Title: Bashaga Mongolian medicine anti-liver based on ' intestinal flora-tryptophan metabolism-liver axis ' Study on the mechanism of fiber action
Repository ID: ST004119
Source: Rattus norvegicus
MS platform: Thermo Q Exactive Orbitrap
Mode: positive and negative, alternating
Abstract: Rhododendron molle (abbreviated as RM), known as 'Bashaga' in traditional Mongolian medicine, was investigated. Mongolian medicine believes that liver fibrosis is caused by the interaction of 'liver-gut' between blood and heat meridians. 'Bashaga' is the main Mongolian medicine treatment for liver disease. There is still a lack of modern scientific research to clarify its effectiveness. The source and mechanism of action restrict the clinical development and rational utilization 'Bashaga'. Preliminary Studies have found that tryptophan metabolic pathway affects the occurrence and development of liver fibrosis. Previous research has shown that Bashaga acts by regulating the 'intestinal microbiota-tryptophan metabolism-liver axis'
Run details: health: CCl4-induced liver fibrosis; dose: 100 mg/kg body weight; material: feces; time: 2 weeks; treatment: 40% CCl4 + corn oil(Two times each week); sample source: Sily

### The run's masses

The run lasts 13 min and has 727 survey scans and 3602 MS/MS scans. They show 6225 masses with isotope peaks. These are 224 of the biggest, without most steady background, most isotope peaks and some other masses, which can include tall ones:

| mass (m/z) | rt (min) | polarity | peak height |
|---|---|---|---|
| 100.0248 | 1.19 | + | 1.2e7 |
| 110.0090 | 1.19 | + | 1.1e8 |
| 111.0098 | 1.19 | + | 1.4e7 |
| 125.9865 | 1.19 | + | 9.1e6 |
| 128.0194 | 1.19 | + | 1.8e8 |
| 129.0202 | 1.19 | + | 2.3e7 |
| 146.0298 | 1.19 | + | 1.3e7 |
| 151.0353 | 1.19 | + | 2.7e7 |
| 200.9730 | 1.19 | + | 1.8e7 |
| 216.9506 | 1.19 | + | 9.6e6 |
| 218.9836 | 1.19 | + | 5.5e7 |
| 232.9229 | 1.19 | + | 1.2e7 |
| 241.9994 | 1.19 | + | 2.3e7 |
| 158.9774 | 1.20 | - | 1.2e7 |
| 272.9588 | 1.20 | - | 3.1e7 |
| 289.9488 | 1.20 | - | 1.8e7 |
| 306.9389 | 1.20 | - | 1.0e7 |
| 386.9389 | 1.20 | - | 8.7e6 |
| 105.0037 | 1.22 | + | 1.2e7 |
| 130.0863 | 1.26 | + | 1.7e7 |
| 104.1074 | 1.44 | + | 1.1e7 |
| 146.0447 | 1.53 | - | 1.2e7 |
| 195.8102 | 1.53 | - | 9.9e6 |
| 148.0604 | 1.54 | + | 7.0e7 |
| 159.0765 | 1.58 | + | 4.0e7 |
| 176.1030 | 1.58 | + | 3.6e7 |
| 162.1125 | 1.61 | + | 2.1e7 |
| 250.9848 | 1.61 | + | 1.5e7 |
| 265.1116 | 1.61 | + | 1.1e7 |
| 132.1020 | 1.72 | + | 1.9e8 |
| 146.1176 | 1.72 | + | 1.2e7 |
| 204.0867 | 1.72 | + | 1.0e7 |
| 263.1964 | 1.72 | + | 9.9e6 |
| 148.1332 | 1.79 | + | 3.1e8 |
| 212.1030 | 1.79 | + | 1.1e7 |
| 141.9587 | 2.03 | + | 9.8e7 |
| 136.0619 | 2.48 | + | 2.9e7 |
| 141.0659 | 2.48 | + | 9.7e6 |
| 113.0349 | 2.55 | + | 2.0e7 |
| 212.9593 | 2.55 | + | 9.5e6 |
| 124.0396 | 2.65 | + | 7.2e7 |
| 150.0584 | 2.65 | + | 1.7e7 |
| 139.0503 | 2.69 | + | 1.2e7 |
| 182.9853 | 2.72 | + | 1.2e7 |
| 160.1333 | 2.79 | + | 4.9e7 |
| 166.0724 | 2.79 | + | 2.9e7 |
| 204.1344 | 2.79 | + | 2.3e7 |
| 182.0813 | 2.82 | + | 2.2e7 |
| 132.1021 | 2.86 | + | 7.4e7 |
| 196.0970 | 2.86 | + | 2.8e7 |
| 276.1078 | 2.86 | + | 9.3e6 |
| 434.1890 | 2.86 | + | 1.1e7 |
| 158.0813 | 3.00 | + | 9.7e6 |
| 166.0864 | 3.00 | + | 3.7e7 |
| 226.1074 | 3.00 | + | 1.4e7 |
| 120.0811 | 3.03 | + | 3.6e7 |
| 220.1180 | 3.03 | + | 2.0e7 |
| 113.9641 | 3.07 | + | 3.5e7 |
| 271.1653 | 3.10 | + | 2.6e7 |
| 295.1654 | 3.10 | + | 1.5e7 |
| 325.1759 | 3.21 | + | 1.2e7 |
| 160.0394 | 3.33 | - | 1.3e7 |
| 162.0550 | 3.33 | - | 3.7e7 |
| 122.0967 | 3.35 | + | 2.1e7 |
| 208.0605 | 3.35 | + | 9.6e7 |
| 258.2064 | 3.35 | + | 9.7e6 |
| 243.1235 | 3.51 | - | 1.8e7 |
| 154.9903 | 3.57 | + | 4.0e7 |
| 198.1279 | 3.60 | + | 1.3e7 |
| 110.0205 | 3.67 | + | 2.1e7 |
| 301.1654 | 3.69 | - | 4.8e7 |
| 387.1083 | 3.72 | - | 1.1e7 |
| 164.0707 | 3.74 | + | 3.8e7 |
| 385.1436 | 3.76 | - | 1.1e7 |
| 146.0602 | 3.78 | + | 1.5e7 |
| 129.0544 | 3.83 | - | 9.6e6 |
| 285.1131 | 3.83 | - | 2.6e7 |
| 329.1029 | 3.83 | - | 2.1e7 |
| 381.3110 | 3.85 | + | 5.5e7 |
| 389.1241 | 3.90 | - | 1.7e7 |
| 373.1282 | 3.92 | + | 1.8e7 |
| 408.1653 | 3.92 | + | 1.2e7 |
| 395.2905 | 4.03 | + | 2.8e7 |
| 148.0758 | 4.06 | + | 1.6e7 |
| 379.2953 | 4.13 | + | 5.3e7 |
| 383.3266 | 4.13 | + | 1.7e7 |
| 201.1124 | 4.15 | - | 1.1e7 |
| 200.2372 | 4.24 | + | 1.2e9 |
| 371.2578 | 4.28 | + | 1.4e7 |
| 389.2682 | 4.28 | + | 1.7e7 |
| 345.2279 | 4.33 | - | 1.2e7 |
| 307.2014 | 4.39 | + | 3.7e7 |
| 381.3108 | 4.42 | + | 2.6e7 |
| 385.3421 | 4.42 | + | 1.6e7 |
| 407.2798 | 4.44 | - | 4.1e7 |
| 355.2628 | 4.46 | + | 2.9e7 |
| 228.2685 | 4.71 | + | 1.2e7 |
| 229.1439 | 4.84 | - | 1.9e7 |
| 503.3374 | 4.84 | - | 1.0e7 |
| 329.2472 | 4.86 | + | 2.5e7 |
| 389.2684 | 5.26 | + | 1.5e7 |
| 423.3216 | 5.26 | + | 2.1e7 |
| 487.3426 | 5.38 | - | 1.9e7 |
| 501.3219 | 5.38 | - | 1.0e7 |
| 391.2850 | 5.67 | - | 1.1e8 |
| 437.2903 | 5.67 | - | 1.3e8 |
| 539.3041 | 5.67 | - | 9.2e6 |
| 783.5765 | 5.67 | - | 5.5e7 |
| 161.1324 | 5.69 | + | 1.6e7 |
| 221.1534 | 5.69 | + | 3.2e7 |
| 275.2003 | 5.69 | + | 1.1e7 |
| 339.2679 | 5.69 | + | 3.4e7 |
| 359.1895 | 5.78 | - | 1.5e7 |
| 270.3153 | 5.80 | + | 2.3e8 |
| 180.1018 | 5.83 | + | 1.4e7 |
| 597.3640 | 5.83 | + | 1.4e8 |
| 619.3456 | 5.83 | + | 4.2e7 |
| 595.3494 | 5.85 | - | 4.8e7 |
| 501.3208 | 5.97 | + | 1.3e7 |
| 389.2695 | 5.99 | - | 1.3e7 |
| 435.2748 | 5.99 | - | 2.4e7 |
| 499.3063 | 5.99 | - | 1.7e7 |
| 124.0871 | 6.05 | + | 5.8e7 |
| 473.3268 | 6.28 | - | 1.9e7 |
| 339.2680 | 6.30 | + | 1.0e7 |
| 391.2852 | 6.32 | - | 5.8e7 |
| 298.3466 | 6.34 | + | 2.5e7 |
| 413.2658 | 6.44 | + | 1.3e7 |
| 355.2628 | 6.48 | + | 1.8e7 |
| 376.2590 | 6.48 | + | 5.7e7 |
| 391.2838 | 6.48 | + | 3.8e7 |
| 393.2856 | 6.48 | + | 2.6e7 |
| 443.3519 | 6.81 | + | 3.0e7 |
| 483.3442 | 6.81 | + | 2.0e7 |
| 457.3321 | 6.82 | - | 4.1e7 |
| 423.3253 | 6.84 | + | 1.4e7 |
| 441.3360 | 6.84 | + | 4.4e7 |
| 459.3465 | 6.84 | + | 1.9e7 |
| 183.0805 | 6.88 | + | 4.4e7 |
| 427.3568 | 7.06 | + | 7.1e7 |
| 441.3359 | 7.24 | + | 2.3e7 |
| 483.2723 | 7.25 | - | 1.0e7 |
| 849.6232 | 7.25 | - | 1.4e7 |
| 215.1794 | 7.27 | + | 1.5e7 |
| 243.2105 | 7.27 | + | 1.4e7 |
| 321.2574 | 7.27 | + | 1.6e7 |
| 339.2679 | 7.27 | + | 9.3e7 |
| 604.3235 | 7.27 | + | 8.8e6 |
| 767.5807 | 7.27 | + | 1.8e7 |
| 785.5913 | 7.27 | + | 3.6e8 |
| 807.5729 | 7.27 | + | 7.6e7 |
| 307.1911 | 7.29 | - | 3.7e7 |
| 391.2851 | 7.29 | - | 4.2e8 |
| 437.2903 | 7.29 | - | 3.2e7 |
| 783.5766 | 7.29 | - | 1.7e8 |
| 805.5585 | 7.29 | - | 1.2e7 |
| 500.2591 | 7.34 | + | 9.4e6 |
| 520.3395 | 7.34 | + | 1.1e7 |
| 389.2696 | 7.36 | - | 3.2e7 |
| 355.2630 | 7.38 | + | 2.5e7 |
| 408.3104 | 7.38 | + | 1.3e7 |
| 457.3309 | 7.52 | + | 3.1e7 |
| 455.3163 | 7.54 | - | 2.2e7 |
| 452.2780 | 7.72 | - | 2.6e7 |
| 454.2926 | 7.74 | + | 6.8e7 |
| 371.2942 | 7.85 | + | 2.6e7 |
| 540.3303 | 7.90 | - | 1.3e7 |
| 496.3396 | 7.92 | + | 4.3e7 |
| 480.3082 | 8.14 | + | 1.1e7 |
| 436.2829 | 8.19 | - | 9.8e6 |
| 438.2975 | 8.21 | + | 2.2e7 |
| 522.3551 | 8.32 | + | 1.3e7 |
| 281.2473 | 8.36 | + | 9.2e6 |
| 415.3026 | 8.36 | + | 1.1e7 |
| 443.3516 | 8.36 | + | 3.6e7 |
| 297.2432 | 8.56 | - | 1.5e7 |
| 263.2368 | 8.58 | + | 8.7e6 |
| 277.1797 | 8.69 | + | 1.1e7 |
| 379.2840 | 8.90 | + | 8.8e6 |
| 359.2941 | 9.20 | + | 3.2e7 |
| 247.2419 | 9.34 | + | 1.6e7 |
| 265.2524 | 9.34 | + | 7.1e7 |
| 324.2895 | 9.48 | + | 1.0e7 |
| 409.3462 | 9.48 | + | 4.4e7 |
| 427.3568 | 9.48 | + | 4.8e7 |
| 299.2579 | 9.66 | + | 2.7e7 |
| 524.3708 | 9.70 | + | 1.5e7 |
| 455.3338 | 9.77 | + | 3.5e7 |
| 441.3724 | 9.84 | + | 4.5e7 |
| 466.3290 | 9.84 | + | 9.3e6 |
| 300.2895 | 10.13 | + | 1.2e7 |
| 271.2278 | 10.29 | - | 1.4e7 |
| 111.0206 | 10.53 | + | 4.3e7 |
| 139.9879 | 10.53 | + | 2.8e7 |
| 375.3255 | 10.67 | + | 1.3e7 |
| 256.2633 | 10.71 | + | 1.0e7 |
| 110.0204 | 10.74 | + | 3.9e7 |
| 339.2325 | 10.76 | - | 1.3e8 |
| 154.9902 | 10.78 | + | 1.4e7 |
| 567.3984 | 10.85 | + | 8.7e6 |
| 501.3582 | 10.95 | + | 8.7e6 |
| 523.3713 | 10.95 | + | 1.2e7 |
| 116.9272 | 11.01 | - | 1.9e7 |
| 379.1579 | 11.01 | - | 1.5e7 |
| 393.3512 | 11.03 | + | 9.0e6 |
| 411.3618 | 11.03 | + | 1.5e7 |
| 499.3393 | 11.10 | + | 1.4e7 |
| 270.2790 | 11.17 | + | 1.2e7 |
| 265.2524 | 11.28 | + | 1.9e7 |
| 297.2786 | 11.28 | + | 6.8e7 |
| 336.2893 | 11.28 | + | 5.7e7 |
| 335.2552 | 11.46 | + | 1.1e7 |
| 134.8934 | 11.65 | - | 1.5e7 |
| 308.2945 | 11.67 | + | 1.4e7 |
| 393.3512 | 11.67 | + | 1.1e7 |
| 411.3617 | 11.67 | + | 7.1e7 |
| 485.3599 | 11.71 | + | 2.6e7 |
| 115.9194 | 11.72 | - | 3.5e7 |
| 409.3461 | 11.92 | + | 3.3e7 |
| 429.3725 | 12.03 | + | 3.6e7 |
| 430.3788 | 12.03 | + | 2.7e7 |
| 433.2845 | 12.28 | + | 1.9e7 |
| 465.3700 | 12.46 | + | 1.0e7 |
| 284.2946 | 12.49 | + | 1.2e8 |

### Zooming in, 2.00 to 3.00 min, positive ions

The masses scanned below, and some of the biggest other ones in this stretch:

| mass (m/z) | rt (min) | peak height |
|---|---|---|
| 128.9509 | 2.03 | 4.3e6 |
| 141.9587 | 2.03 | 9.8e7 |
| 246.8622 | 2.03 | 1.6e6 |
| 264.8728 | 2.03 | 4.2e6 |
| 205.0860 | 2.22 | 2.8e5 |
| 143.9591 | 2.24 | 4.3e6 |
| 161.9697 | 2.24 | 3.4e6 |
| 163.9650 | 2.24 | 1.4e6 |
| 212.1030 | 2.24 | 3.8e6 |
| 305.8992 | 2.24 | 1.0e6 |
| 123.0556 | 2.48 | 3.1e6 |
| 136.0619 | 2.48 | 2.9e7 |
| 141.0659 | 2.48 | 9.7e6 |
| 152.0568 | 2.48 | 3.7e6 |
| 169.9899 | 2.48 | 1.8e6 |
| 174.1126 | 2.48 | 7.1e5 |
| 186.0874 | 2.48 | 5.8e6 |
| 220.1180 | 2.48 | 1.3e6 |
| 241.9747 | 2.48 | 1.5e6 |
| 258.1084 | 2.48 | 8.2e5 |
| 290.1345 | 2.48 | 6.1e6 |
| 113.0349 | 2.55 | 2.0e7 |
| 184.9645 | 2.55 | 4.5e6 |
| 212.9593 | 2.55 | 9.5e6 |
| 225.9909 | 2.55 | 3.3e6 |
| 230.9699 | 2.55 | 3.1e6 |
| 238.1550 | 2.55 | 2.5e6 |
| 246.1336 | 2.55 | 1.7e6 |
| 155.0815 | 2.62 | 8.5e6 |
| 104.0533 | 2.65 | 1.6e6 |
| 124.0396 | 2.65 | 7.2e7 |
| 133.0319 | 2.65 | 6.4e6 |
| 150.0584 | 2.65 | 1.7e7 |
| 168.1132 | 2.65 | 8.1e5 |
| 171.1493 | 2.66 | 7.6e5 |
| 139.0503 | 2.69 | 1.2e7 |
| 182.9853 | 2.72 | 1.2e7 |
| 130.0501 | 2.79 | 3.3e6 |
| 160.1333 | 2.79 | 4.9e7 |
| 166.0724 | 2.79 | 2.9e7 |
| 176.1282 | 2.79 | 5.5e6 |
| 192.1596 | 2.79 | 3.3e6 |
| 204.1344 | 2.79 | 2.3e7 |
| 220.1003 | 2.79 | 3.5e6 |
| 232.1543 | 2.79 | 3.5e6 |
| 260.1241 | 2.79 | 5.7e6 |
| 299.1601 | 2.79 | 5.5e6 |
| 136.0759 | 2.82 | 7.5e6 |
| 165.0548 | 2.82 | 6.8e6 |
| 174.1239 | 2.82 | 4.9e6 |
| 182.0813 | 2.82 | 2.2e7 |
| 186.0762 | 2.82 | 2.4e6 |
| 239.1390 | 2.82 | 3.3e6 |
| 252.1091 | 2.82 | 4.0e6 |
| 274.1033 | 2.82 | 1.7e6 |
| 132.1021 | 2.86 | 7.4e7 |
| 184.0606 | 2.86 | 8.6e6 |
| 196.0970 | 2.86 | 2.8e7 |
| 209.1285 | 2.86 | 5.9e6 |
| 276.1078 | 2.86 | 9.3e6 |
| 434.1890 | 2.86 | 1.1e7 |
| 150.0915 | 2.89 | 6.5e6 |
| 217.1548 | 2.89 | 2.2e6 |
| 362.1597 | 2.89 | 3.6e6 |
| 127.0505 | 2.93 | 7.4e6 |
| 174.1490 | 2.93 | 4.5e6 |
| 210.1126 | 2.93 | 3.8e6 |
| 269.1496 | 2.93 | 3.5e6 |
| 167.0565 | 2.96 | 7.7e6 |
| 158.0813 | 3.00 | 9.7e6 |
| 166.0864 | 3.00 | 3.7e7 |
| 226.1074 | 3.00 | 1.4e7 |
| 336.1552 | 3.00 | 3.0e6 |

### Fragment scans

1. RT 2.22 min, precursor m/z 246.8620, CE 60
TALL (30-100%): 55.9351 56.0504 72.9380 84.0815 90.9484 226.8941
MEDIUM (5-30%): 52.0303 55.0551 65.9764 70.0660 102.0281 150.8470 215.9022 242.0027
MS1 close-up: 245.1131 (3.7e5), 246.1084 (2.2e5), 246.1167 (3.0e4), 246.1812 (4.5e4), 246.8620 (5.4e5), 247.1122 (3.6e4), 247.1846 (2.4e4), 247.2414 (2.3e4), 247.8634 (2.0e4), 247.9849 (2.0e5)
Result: Reads as inorganic or metal-containing ion. This scan alone may not settle the call. Confidence 0.78.

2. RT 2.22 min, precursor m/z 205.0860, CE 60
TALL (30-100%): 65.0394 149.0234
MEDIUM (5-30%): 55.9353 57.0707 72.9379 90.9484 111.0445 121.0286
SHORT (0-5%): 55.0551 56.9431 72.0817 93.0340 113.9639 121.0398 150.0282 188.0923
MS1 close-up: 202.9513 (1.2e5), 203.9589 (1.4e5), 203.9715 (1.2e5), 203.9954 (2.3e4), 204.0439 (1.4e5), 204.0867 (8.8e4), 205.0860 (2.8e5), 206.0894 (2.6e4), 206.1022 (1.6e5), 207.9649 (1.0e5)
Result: Monobutyl phthalate, CCCCOC(=O)c1ccccc1C(=O)O or a close isomer (C12H14O4, [M+H-H2O]+). Confidence 0.91.
Assigned peaks:
  m/z 57.0707 C4H9+
  m/z 65.0394 C5H5+
  m/z 93.0340 C6H5O+
  m/z 111.0445 C6H7O2+
  m/z 121.0286 C7H5O2+
  m/z 149.0234 C8H5O3+
Structure candidates for C12H14O4 [M+H-H2O]+, most likely first:
  Monobutyl phthalate, CCCCOC(=O)c1ccccc1C(=O)O 0.47
  not listed 0.53

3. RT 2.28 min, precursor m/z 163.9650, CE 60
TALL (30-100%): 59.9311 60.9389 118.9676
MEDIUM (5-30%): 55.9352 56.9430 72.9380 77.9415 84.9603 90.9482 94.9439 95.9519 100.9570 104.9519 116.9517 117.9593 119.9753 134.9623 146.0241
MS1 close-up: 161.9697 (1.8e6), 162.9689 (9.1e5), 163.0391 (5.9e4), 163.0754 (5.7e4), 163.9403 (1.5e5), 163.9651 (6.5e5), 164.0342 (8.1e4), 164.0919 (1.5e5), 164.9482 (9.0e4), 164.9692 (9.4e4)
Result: Reads as inorganic or metal-containing ion. Confidence 0.80.

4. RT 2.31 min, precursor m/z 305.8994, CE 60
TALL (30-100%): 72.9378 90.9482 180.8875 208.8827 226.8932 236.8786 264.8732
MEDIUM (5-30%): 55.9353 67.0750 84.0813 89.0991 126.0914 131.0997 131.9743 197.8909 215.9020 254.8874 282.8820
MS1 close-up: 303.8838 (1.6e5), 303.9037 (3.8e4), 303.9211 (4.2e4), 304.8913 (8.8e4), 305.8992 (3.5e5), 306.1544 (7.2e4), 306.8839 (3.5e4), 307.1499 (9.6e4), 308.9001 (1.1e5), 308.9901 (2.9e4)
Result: Reads as inorganic or metal-containing ion. Confidence 0.80.

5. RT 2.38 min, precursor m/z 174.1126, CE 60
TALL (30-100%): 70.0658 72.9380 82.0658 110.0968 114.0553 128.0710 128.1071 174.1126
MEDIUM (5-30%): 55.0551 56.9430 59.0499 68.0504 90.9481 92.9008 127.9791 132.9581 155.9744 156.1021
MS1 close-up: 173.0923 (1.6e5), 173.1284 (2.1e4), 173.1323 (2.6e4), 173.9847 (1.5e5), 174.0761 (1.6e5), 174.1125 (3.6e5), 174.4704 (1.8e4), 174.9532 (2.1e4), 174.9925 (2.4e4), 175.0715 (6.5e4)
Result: C8H16NO3+; most likely C8H15NO3 as [M+H]+. No structure assigned. Confidence 0.97.
Assigned peaks:
  m/z 55.0551 C4H7+
  m/z 59.0499 C3H7O+
  m/z 68.0504 C4H6N+
  m/z 70.0658 C4H8N+
  m/z 82.0658 C5H8N+
  m/z 110.0968 C7H12N+
  m/z 114.0553 C5H8NO2+
  m/z 128.0710 C6H10NO2+
  m/z 128.1071 C7H14NO+
  m/z 156.1021 C8H14NO2+
  m/z 174.1126 C8H16NO3+ precursor

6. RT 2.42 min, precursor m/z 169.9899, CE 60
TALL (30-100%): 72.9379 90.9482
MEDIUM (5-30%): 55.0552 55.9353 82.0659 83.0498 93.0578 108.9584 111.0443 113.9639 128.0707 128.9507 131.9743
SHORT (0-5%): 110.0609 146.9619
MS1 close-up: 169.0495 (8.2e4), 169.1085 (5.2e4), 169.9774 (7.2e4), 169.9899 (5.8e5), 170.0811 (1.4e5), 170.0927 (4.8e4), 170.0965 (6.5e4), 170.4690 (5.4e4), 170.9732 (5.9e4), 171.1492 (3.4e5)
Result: No annotation.

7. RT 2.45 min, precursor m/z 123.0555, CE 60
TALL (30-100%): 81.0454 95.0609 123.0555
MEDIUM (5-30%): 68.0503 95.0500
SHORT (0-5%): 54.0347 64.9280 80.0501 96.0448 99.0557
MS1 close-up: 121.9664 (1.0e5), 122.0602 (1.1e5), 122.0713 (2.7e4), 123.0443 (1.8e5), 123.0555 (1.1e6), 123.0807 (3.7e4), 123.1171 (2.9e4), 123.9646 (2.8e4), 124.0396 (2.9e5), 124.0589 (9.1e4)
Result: Composition C6H7N2O+; not identified further. Confidence 1.00.
Assigned peaks:
  m/z 54.0347 C3H4N+
  m/z 68.0503 C4H6N+
  m/z 81.0454 C4H5N2+
  m/z 95.0609 C5H7N2+
  m/z 123.0555 C6H7N2O+ precursor

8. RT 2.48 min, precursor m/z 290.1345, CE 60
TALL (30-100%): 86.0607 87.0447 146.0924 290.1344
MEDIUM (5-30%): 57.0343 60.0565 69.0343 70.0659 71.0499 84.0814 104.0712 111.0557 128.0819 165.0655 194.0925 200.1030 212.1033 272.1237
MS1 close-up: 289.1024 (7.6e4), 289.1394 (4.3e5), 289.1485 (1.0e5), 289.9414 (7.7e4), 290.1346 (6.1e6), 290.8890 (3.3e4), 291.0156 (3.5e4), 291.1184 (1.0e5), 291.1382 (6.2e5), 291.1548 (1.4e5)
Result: Composition C11H20N3O6+; not identified further. Confidence 0.98.
Assigned peaks:
  m/z 57.0343 C3H5O+
  m/z 69.0343 C4H5O+
  m/z 70.0659 C4H8N+
  m/z 71.0499 C4H7O+
  m/z 84.0814 C5H10N+
  m/z 86.0607 C4H8NO+
  m/z 87.0447 C4H7O2+
  m/z 104.0712 C4H10NO2+
  m/z 111.0557 C5H7N2O+
  m/z 128.0819 C5H10N3O+
  m/z 146.0924 C5H12N3O2+
  m/z 194.0925 C9H12N3O2+
  m/z 200.1030 C8H14N3O3+
  m/z 212.1033 C9H14N3O3+
  m/z 290.1344 C11H20N3O6+ precursor

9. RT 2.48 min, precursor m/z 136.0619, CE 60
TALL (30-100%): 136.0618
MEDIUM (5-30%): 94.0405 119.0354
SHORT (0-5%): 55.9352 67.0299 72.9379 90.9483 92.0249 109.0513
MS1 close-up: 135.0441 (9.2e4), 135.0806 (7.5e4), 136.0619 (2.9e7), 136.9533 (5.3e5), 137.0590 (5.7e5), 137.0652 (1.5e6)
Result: Neutral formula C5H5N5 ([M+H]+); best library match Adenine, SMILES Nc1ncnc2[nH]cnc12.
Assigned peaks:
  m/z 67.0299 C3H3N2+
  m/z 92.0249 C4H2N3+
  m/z 94.0405 C4H4N3+
  m/z 109.0513 C4H5N4+
  m/z 119.0354 C5H3N4+
  m/z 136.0618 C5H6N5+ precursor

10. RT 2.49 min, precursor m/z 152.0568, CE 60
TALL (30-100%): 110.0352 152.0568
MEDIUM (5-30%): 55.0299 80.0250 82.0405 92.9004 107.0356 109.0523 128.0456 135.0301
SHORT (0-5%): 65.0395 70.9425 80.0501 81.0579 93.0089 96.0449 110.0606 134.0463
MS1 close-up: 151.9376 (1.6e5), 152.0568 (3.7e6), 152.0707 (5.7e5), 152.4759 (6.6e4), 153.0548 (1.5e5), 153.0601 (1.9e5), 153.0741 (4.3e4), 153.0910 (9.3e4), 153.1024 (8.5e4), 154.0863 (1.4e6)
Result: Composition C5H6N5O+; not identified further. Confidence 1.00.
Assigned peaks:
  m/z 55.0299 C2H3N2+
  m/z 80.0250 C3H2N3+
  m/z 82.0405 C3H4N3+
  m/z 93.0089 C4HN2O+
  m/z 107.0356 C4H3N4+
  m/z 110.0352 C4H4N3O+
  m/z 134.0463 C5H4N5+
  m/z 135.0301 C5H3N4O+
  m/z 152.0568 C5H6N5O+ precursor

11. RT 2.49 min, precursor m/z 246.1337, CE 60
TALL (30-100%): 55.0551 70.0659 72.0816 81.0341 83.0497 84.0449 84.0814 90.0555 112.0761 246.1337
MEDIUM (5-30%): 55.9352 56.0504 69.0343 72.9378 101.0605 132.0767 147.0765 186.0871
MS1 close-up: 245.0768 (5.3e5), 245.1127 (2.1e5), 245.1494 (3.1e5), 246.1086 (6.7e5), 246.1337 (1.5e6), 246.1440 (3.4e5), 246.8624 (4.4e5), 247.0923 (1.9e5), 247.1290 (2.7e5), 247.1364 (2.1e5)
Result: Composition C11H20NO5+; not identified further. Confidence 0.96.
Assigned peaks:
  m/z 55.0551 C4H7+
  m/z 56.0504 C3H6N+
  m/z 69.0343 C4H5O+
  m/z 70.0659 C4H8N+
  m/z 72.0816 C4H10N+
  m/z 81.0341 C5H5O+
  m/z 83.0497 C5H7O+
  m/z 84.0449 C4H6NO+
  m/z 84.0814 C5H10N+
  m/z 90.0555 C3H8NO2+
  m/z 101.0605 C5H9O2+
  m/z 112.0761 C6H10NO+
  m/z 246.1337 C11H20NO5+ precursor

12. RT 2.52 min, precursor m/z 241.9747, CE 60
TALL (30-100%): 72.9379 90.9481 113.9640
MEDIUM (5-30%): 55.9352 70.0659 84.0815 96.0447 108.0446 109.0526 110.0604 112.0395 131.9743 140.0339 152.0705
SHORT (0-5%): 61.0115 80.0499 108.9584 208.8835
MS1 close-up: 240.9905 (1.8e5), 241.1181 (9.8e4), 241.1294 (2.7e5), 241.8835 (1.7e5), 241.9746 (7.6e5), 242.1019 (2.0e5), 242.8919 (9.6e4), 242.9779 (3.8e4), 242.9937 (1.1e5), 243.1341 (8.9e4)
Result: Not annotated.

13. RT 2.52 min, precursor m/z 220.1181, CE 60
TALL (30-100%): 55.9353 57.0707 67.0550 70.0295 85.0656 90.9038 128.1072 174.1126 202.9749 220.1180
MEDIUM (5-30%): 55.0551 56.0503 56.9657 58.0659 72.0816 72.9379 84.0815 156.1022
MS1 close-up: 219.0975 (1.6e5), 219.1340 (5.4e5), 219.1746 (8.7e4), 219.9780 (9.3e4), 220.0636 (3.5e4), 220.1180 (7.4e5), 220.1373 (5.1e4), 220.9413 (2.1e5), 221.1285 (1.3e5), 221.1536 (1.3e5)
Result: C9H18NO5+; most likely C9H17NO5 as [M+H]+. No structure assigned. Confidence 0.98. Likely class: Carboxylic acids and derivatives.
Assigned peaks:
  m/z 55.0551 C4H7+
  m/z 56.0503 C3H6N+
  m/z 57.0707 C4H9+
  m/z 58.0659 C3H8N+
  m/z 67.0550 C5H7+
  m/z 70.0295 C3H4NO+
  m/z 72.0816 C4H10N+
  m/z 84.0815 C5H10N+
  m/z 85.0656 C5H9O+
  m/z 128.1072 C7H14NO+
  m/z 156.1022 C8H14NO2+
  m/z 174.1126 C8H16NO3+
  m/z 220.1180 C9H18NO5+ precursor

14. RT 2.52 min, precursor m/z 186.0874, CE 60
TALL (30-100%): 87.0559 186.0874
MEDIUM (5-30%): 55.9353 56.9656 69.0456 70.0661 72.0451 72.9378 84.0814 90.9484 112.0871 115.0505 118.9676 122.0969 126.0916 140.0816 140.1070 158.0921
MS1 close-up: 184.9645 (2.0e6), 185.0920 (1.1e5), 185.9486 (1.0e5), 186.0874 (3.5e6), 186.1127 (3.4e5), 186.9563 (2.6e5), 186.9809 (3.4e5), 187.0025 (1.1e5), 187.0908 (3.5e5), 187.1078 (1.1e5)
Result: Composition C7H12N3O3+; not identified further. Confidence 0.92.
Assigned peaks:
  m/z 69.0456 C3H5N2+
  m/z 70.0661 C4H8N+
  m/z 72.0451 C3H6NO+
  m/z 84.0814 C5H10N+
  m/z 87.0559 C3H7N2O+
  m/z 112.0871 C5H10N3+
  m/z 115.0505 C4H7N2O2+
  m/z 140.0816 C6H10N3O+
  m/z 158.0921 C6H12N3O2+
  m/z 186.0874 C7H12N3O3+ precursor

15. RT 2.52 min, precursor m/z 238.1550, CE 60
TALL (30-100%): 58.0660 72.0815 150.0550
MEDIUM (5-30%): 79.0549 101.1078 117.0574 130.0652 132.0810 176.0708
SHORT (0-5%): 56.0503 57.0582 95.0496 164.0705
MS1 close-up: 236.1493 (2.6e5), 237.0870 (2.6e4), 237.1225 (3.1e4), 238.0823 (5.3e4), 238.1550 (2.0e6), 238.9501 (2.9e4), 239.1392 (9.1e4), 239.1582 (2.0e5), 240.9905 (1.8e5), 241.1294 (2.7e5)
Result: C12H20N3O2+; most likely C12H19N3O2 as [M+H]+. No structure assigned. Confidence 0.99. Likely class: Benzene and substituted derivatives.
Assigned peaks:
  m/z 58.0660 C3H8N+
  m/z 72.0815 C4H10N+
  m/z 79.0549 C6H7+
  m/z 95.0496 C6H7O+
  m/z 101.1078 C5H13N2+
  m/z 130.0652 C9H8N+
  m/z 132.0810 C9H10N+
  m/z 150.0550 C8H8NO2+

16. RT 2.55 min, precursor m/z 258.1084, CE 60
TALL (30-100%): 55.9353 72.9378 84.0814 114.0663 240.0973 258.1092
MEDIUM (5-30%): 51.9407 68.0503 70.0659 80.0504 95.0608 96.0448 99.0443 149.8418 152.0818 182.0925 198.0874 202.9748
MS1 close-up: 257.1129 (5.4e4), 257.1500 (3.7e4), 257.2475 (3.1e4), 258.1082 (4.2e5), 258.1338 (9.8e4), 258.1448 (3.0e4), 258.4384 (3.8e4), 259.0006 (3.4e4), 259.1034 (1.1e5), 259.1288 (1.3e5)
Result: Low-mass fragments fit 114.0663 C4H8N3O+, 99.0443 C5H7O2+, 96.0448 C5H6NO+, 95.0608 C5H7N2+, 84.0814 C5H10N+, 70.0659 C4H8N+, 68.0503 C4H6N+.

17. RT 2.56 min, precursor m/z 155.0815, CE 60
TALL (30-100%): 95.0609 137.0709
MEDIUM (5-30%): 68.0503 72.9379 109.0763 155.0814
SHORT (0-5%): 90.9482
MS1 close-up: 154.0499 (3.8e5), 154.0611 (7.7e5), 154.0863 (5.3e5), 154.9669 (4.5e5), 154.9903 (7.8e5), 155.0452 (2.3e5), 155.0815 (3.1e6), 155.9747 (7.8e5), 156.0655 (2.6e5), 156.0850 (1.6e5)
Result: C7H11N2O2+; most likely C7H10N2O2 as [M+H]+. No structure assigned. Confidence 0.99.
Assigned peaks:
  m/z 68.0503 C4H6N+
  m/z 95.0609 C5H7N2+
  m/z 109.0763 C6H9N2+
  m/z 137.0709 C7H9N2O+
  m/z 155.0814 C7H11N2O2+ precursor
Structure candidates for C7H10N2O2 [M+H]+, most likely first:
  3-(1-methylimidazol-4-yl)propanoic acid, Cn1cnc(CCC(=O)O)c1 0.23
  not listed 0.77

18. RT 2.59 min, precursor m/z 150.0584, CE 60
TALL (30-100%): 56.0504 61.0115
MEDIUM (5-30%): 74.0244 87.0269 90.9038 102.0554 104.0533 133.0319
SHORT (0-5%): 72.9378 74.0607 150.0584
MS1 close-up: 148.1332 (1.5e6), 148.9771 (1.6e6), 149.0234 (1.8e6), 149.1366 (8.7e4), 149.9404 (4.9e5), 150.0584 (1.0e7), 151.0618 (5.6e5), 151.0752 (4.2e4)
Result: Methionine, CSCCC(N)C(=O)O; C5H11NO2S, [M+H]+. No standard was run. Confidence 0.91.
Assigned peaks:
  m/z 56.0504 C3H6N+
  m/z 61.0115 C2H5S+
  m/z 74.0244 C2H4NO2+
  m/z 74.0607 C3H8NO+
  m/z 87.0269 C4H7S+
  m/z 102.0554 C4H8NO2+
  m/z 104.0533 C4H10NS+
  m/z 133.0319 C5H9O2S+
  m/z 150.0584 C5H12NO2S+ precursor
Structure candidates for C5H11NO2S [M+H]+, most likely first:
  Methionine, CSCCC(N)C(=O)O 0.91
  not listed 0.09

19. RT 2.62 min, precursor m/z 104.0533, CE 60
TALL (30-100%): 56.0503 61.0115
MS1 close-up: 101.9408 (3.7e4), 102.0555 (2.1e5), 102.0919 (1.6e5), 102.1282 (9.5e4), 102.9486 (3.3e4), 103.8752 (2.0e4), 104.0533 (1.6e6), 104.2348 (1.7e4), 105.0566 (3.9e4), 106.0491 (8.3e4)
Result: Appears at about the same time as scan 18, which has this ion among its fragments, so it may be a piece formed before the scan. Without that clue: C4H10NS+; most likely C4H9NS as [M+H]+. No structure assigned. Confidence 0.98.
Assigned peaks:
  m/z 56.0503 C3H6N+
  m/z 61.0115 C2H5S+
Structure candidates for C4H9NS [M+H]+, most likely first:
  CSCCC=N (in silico) 0.15
  1-(methylsulfanylmethyl)aziridine, CSCN1CC1 0.08
  N-(methylsulfanylmethyl)ethenamine, C=CNCSC 0.07
  not listed 0.70

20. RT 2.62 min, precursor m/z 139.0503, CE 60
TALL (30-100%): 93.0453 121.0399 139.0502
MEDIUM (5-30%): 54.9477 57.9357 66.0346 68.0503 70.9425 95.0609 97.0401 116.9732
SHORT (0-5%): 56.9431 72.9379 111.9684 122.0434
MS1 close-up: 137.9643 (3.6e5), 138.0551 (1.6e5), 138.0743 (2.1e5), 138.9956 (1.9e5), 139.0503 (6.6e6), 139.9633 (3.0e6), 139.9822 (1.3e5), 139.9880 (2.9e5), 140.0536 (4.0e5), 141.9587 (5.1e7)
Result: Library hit: Urocanic acid; C6H6N2O2; [M+H]+; O=C(O)C=Cc1cnc[nH]1. Belongs to Organoheterocyclic compounds > Azoles.
Assigned peaks:
  m/z 66.0346 C4H4N+
  m/z 68.0503 C4H6N+
  m/z 93.0453 C5H5N2+
  m/z 95.0609 C5H7N2+
  m/z 97.0401 C4H5N2O+
  m/z 121.0399 C6H5N2O+
  m/z 139.0502 C6H7N2O2+ precursor

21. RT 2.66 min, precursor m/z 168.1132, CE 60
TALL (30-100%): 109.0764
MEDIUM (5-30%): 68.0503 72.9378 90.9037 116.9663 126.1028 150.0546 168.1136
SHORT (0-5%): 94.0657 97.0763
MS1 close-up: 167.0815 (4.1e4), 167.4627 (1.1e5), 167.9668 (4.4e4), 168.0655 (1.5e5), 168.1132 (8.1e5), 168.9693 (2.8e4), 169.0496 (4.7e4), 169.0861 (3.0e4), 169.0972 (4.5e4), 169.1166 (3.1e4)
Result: C8H14N3O+; most likely C8H13N3O as [M+H]+. No structure assigned. Confidence 0.98.
Assigned peaks:
  m/z 68.0503 C4H6N+
  m/z 94.0657 C6H8N+
  m/z 109.0764 C6H9N2+
  m/z 126.1028 C6H12N3+
  m/z 168.1136 C8H14N3O+ precursor
Structure candidates for C8H13N3O [M+H]+, most likely first:
  N-[2-(1-methylimidazol-4-yl)ethyl]acetamide, CC(=O)NCCc1cn(C)cn1 0.33
  not listed 0.67

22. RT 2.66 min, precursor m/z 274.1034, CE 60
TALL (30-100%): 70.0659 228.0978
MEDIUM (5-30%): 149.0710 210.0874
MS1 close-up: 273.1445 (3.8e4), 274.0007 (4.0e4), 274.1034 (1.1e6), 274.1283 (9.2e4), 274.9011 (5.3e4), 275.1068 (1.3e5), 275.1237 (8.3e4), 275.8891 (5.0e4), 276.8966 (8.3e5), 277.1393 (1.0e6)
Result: Composition C10H16N3O6+; not identified further. Confidence 0.95.
Assigned peaks:
  m/z 70.0659 C4H8N+
  m/z 149.0710 C8H9N2O+
  m/z 210.0874 C9H12N3O3+

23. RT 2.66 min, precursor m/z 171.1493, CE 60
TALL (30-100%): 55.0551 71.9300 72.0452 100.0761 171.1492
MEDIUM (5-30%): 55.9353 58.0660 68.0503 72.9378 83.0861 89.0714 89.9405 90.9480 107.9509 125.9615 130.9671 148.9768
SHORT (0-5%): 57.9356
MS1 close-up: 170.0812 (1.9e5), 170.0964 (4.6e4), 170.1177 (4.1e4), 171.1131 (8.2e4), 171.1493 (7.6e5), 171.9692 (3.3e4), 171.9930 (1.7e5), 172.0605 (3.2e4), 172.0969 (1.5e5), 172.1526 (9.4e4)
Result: Composition C9H19N2O+; not identified further. Confidence 0.98.
Assigned peaks:
  m/z 55.0551 C4H7+
  m/z 58.0660 C3H8N+
  m/z 68.0503 C4H6N+
  m/z 72.0452 C3H6NO+
  m/z 83.0861 C6H11+
  m/z 89.0714 C3H9N2O+
  m/z 100.0761 C5H10NO+
  m/z 171.1492 C9H19N2O+ precursor

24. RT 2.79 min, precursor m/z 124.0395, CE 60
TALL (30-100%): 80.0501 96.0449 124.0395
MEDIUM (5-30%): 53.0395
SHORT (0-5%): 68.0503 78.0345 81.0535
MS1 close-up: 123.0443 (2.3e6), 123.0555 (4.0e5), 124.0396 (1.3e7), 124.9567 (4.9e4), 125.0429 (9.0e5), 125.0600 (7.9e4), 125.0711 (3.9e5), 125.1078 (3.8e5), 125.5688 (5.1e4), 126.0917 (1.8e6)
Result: nicotinic acid, C6H5NO2, [M+H]+, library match (level 2). SMILES O=C(O)c1cccnc1 The spectrum does not separate it from Isonicotinic acid (O=C(O)c1ccncc1).
Assigned peaks:
  m/z 53.0395 C4H5+
  m/z 68.0503 C4H6N+
  m/z 78.0345 C5H4N+
  m/z 80.0501 C5H6N+
  m/z 96.0449 C5H6NO+
  m/z 124.0395 C6H6NO2+ precursor

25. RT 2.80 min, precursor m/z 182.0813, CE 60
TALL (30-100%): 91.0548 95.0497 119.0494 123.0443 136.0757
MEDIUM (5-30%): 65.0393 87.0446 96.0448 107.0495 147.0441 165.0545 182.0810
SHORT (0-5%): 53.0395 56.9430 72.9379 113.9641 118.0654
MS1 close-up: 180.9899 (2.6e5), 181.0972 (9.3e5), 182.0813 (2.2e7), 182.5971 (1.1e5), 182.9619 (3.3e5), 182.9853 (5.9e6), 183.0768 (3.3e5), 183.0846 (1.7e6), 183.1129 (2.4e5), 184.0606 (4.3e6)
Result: [M+H]+, C9H11NO3, NC(Cc1ccc(O)cc1)C(=O)O, Tyrosine [level 2]. Belongs to Organic acids and derivatives / Carboxylic acids and derivatives.
Assigned peaks:
  m/z 65.0393 C5H5+
  m/z 91.0548 C7H7+ benzyl/tropylium
  m/z 95.0497 C6H7O+ from *c1ccc(O)cc1
  m/z 107.0495 C7H7O+ hydroxybenzyl
  m/z 118.0654 C8H8N+
  m/z 119.0494 C8H7O+
  m/z 123.0443 C7H7O2+
  m/z 136.0757 C8H10NO+ tyrosine immonium
  m/z 147.0441 C9H7O2+
  m/z 165.0545 C9H9O3+
  m/z 182.0810 C9H12NO3+ precursor

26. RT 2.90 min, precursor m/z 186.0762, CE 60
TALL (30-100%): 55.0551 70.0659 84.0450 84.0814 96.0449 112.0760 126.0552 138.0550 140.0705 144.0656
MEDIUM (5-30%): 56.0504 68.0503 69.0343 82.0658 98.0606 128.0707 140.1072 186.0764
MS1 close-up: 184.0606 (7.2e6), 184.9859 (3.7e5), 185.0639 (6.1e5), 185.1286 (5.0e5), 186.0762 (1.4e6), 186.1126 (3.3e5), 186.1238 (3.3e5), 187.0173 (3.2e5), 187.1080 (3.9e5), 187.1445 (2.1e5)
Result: C8H12NO4+; most likely C8H15NO6 as [M+H-2H2O]+. No structure assigned. Confidence 0.71.
Assigned peaks:
  m/z 55.0551 C4H7+
  m/z 56.0504 C3H6N+
  m/z 68.0503 C4H6N+
  m/z 69.0343 C4H5O+
  m/z 70.0659 C4H8N+
  m/z 82.0658 C5H8N+
  m/z 84.0450 C4H6NO+
  m/z 84.0814 C5H10N+
  m/z 96.0449 C5H6NO+
  m/z 98.0606 C5H8NO+
  m/z 112.0760 C6H10NO+
  m/z 126.0552 C6H8NO2+
  m/z 128.0707 C6H10NO2+
  m/z 138.0550 C7H8NO2+
  m/z 140.0705 C7H10NO2+
  m/z 144.0656 C6H10NO3+
  m/z 186.0764 C8H12NO4+ precursor
Structure candidates, most likely first:
  N-acetylglucosamine, CC(=O)NC1C(O)OC(CO)C(O)C1O as [M+H-2H2O]+ 0.27
  CC(=O)NC1C2OCC(O2)C(O)C1O as [M+H-H2O]+ 0.17
  N-Acetyl-D-Mannosamine, CC(=O)NC(C=O)C(O)C(O)C(O)CO as [M+H-2H2O]+ 0.13
  CC(=O)NC1=CC(O)C(CO)OC1O as [M+H-H2O]+ 0.04
  not listed 0.39

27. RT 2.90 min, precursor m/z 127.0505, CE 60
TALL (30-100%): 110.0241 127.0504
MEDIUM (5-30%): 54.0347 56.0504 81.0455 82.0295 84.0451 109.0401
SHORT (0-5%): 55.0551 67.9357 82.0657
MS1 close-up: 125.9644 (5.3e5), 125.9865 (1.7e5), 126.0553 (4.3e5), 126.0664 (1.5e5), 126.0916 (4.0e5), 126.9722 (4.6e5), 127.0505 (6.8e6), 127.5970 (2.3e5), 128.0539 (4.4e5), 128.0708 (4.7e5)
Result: Level 2: Thymine | C5H6N2O2 | [M+H]+ | Cc1c[nH]c(=O)[nH]c1=O A positional isomer or stereoisomer could give the same spectrum. (Organoheterocyclic compounds / Diazines).
Assigned peaks:
  m/z 54.0347 C3H4N+
  m/z 56.0504 C3H6N+
  m/z 81.0455 C4H5N2+
  m/z 82.0295 C4H4NO+
  m/z 84.0451 C4H6NO+
  m/z 109.0401 C5H5N2O+
  m/z 110.0241 C5H4NO2+
  m/z 127.0504 C5H7N2O2+ precursor

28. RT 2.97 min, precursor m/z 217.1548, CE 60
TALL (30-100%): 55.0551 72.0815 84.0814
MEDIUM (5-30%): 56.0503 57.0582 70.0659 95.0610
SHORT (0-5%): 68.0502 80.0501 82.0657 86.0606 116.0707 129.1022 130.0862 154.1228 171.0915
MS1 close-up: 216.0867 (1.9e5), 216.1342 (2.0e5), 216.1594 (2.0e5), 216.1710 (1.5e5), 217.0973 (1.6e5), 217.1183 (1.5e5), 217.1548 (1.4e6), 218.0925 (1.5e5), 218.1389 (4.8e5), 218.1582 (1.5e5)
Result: C10H21N2O3+; most likely C10H20N2O3 as [M+H]+. No structure assigned. Confidence 0.83.
Assigned peaks:
  m/z 55.0551 C4H7+
  m/z 56.0503 C3H6N+
  m/z 68.0502 C4H6N+
  m/z 70.0659 C4H8N+
  m/z 72.0815 C4H10N+
  m/z 80.0501 C5H6N+
  m/z 82.0657 C5H8N+
  m/z 84.0814 C5H10N+
  m/z 86.0606 C4H8NO+
  m/z 95.0610 C5H7N2+
  m/z 129.1022 C6H13N2O+
  m/z 130.0862 C6H12NO2+
  m/z 154.1228 C9H16NO+
Structure candidates for C10H20N2O3 [M+H]+, most likely first:
  Valylvaline, CC(C)C(N)C(=O)NC(C(=O)O)C(C)C 0.24
  not listed 0.76

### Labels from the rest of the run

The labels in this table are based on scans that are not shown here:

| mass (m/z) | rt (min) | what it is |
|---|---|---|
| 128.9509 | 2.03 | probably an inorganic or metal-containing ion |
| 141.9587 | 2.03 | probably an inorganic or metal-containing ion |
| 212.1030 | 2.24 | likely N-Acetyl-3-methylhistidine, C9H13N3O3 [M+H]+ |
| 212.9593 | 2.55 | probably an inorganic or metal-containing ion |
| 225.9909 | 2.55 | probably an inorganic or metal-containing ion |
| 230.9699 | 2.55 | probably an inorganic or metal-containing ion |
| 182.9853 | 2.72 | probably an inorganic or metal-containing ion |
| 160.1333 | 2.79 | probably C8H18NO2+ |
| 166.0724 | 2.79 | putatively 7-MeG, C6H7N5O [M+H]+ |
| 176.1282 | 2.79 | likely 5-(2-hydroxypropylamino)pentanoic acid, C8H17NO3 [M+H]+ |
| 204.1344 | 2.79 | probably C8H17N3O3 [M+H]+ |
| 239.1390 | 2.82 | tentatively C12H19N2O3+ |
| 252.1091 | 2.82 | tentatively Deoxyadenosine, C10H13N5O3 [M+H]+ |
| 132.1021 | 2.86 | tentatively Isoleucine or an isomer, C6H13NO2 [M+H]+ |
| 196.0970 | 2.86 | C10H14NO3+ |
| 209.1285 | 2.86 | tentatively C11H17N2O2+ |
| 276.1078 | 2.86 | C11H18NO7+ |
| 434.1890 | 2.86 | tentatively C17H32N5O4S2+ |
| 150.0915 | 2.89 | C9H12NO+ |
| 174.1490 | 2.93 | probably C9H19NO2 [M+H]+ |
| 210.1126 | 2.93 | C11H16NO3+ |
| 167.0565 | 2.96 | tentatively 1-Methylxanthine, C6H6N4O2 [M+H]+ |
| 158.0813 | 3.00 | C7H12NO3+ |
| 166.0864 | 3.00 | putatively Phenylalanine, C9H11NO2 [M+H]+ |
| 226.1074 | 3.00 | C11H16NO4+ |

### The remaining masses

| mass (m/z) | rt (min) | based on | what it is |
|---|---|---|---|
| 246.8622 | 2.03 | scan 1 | probably an inorganic or metal-containing ion |
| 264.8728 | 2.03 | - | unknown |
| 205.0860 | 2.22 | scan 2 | Monobutyl phthalate or an isomer, C12H14O4 [M+H-H2O]+, usually a lab contaminant |
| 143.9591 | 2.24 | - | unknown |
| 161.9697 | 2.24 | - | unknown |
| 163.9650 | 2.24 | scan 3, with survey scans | probably an isotope peak of 161.9697 |
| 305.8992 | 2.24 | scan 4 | probably an inorganic or metal-containing ion |
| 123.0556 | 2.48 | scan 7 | C6H7N2O+ |
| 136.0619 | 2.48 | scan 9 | putatively Adenine, C5H5N5 [M+H]+ |
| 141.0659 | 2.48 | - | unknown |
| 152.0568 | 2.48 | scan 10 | C5H6N5O+ |
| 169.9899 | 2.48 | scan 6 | unknown |
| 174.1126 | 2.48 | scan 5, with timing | C8H16NO3+, probably an in-source fragment of the molecule that gives 220.1180 (C9H17NO5) |
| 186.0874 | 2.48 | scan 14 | C7H12N3O3+ |
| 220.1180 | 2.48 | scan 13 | probably C9H17NO5 [M+H]+ |
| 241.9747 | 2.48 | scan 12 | unknown |
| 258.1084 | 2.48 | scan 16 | unknown |
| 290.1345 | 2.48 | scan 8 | C11H20N3O6+ |
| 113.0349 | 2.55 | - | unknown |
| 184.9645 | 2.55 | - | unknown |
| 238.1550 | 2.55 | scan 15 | probably C12H19N3O2 [M+H]+ |
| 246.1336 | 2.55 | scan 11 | C11H20NO5+ |
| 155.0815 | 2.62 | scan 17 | probably C7H10N2O2 [M+H]+ |
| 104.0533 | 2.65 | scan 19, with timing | C4H10NS+, probably an in-source fragment of the molecule that gives 150.0584 (Methionine) |
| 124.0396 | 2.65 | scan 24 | putatively nicotinic acid or an isomer, C6H5NO2 [M+H]+ |
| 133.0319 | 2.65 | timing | probably [M+H-NH3]+ of the molecule that gives 150.0584 (Methionine) |
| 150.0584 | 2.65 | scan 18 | Methionine, C5H11NO2S [M+H]+ |
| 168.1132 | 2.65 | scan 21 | probably C8H13N3O [M+H]+ |
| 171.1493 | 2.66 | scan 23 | C9H19N2O+ |
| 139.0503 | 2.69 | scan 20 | putatively Urocanic acid, C6H6N2O2 [M+H]+ |
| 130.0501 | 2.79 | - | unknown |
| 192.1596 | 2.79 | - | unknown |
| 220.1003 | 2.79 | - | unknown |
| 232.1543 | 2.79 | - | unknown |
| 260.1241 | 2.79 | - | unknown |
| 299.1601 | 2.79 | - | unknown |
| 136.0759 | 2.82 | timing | probably an in-source fragment of the molecule that gives 182.0813 (putatively Tyrosine) |
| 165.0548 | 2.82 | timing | probably [M+H-NH3]+ of the molecule that gives 182.0813 (putatively Tyrosine) |
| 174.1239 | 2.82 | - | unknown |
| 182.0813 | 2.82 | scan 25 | putatively Tyrosine, C9H11NO3 [M+H]+ |
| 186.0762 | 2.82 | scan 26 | probably C8H15NO6 [M+H-2H2O]+ |
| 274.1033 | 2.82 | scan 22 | C10H16N3O6+ |
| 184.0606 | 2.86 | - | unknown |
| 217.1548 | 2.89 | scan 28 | probably C10H20N2O3 [M+H]+ |
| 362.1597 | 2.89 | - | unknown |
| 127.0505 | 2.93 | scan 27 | putatively Thymine, C5H6N2O2 [M+H]+ |
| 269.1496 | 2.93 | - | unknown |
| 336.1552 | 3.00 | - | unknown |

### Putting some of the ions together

- At 2.48 min, 2 masses probably come from one molecule, C9H17NO5: 220.1180 [M+H]+ and 174.1126 fragment.
- At 2.65 min, 3 masses probably come from one molecule, Methionine (C5H11NO2S): 150.0584 [M+H]+, 133.0319 [M+H-NH3]+ and 104.0533 fragment.
- At 2.82 min, 3 masses probably come from one molecule, putatively Tyrosine (C9H11NO3): 182.0813 [M+H]+, 165.0548 [M+H-NH3]+ and 136.0759 fragment.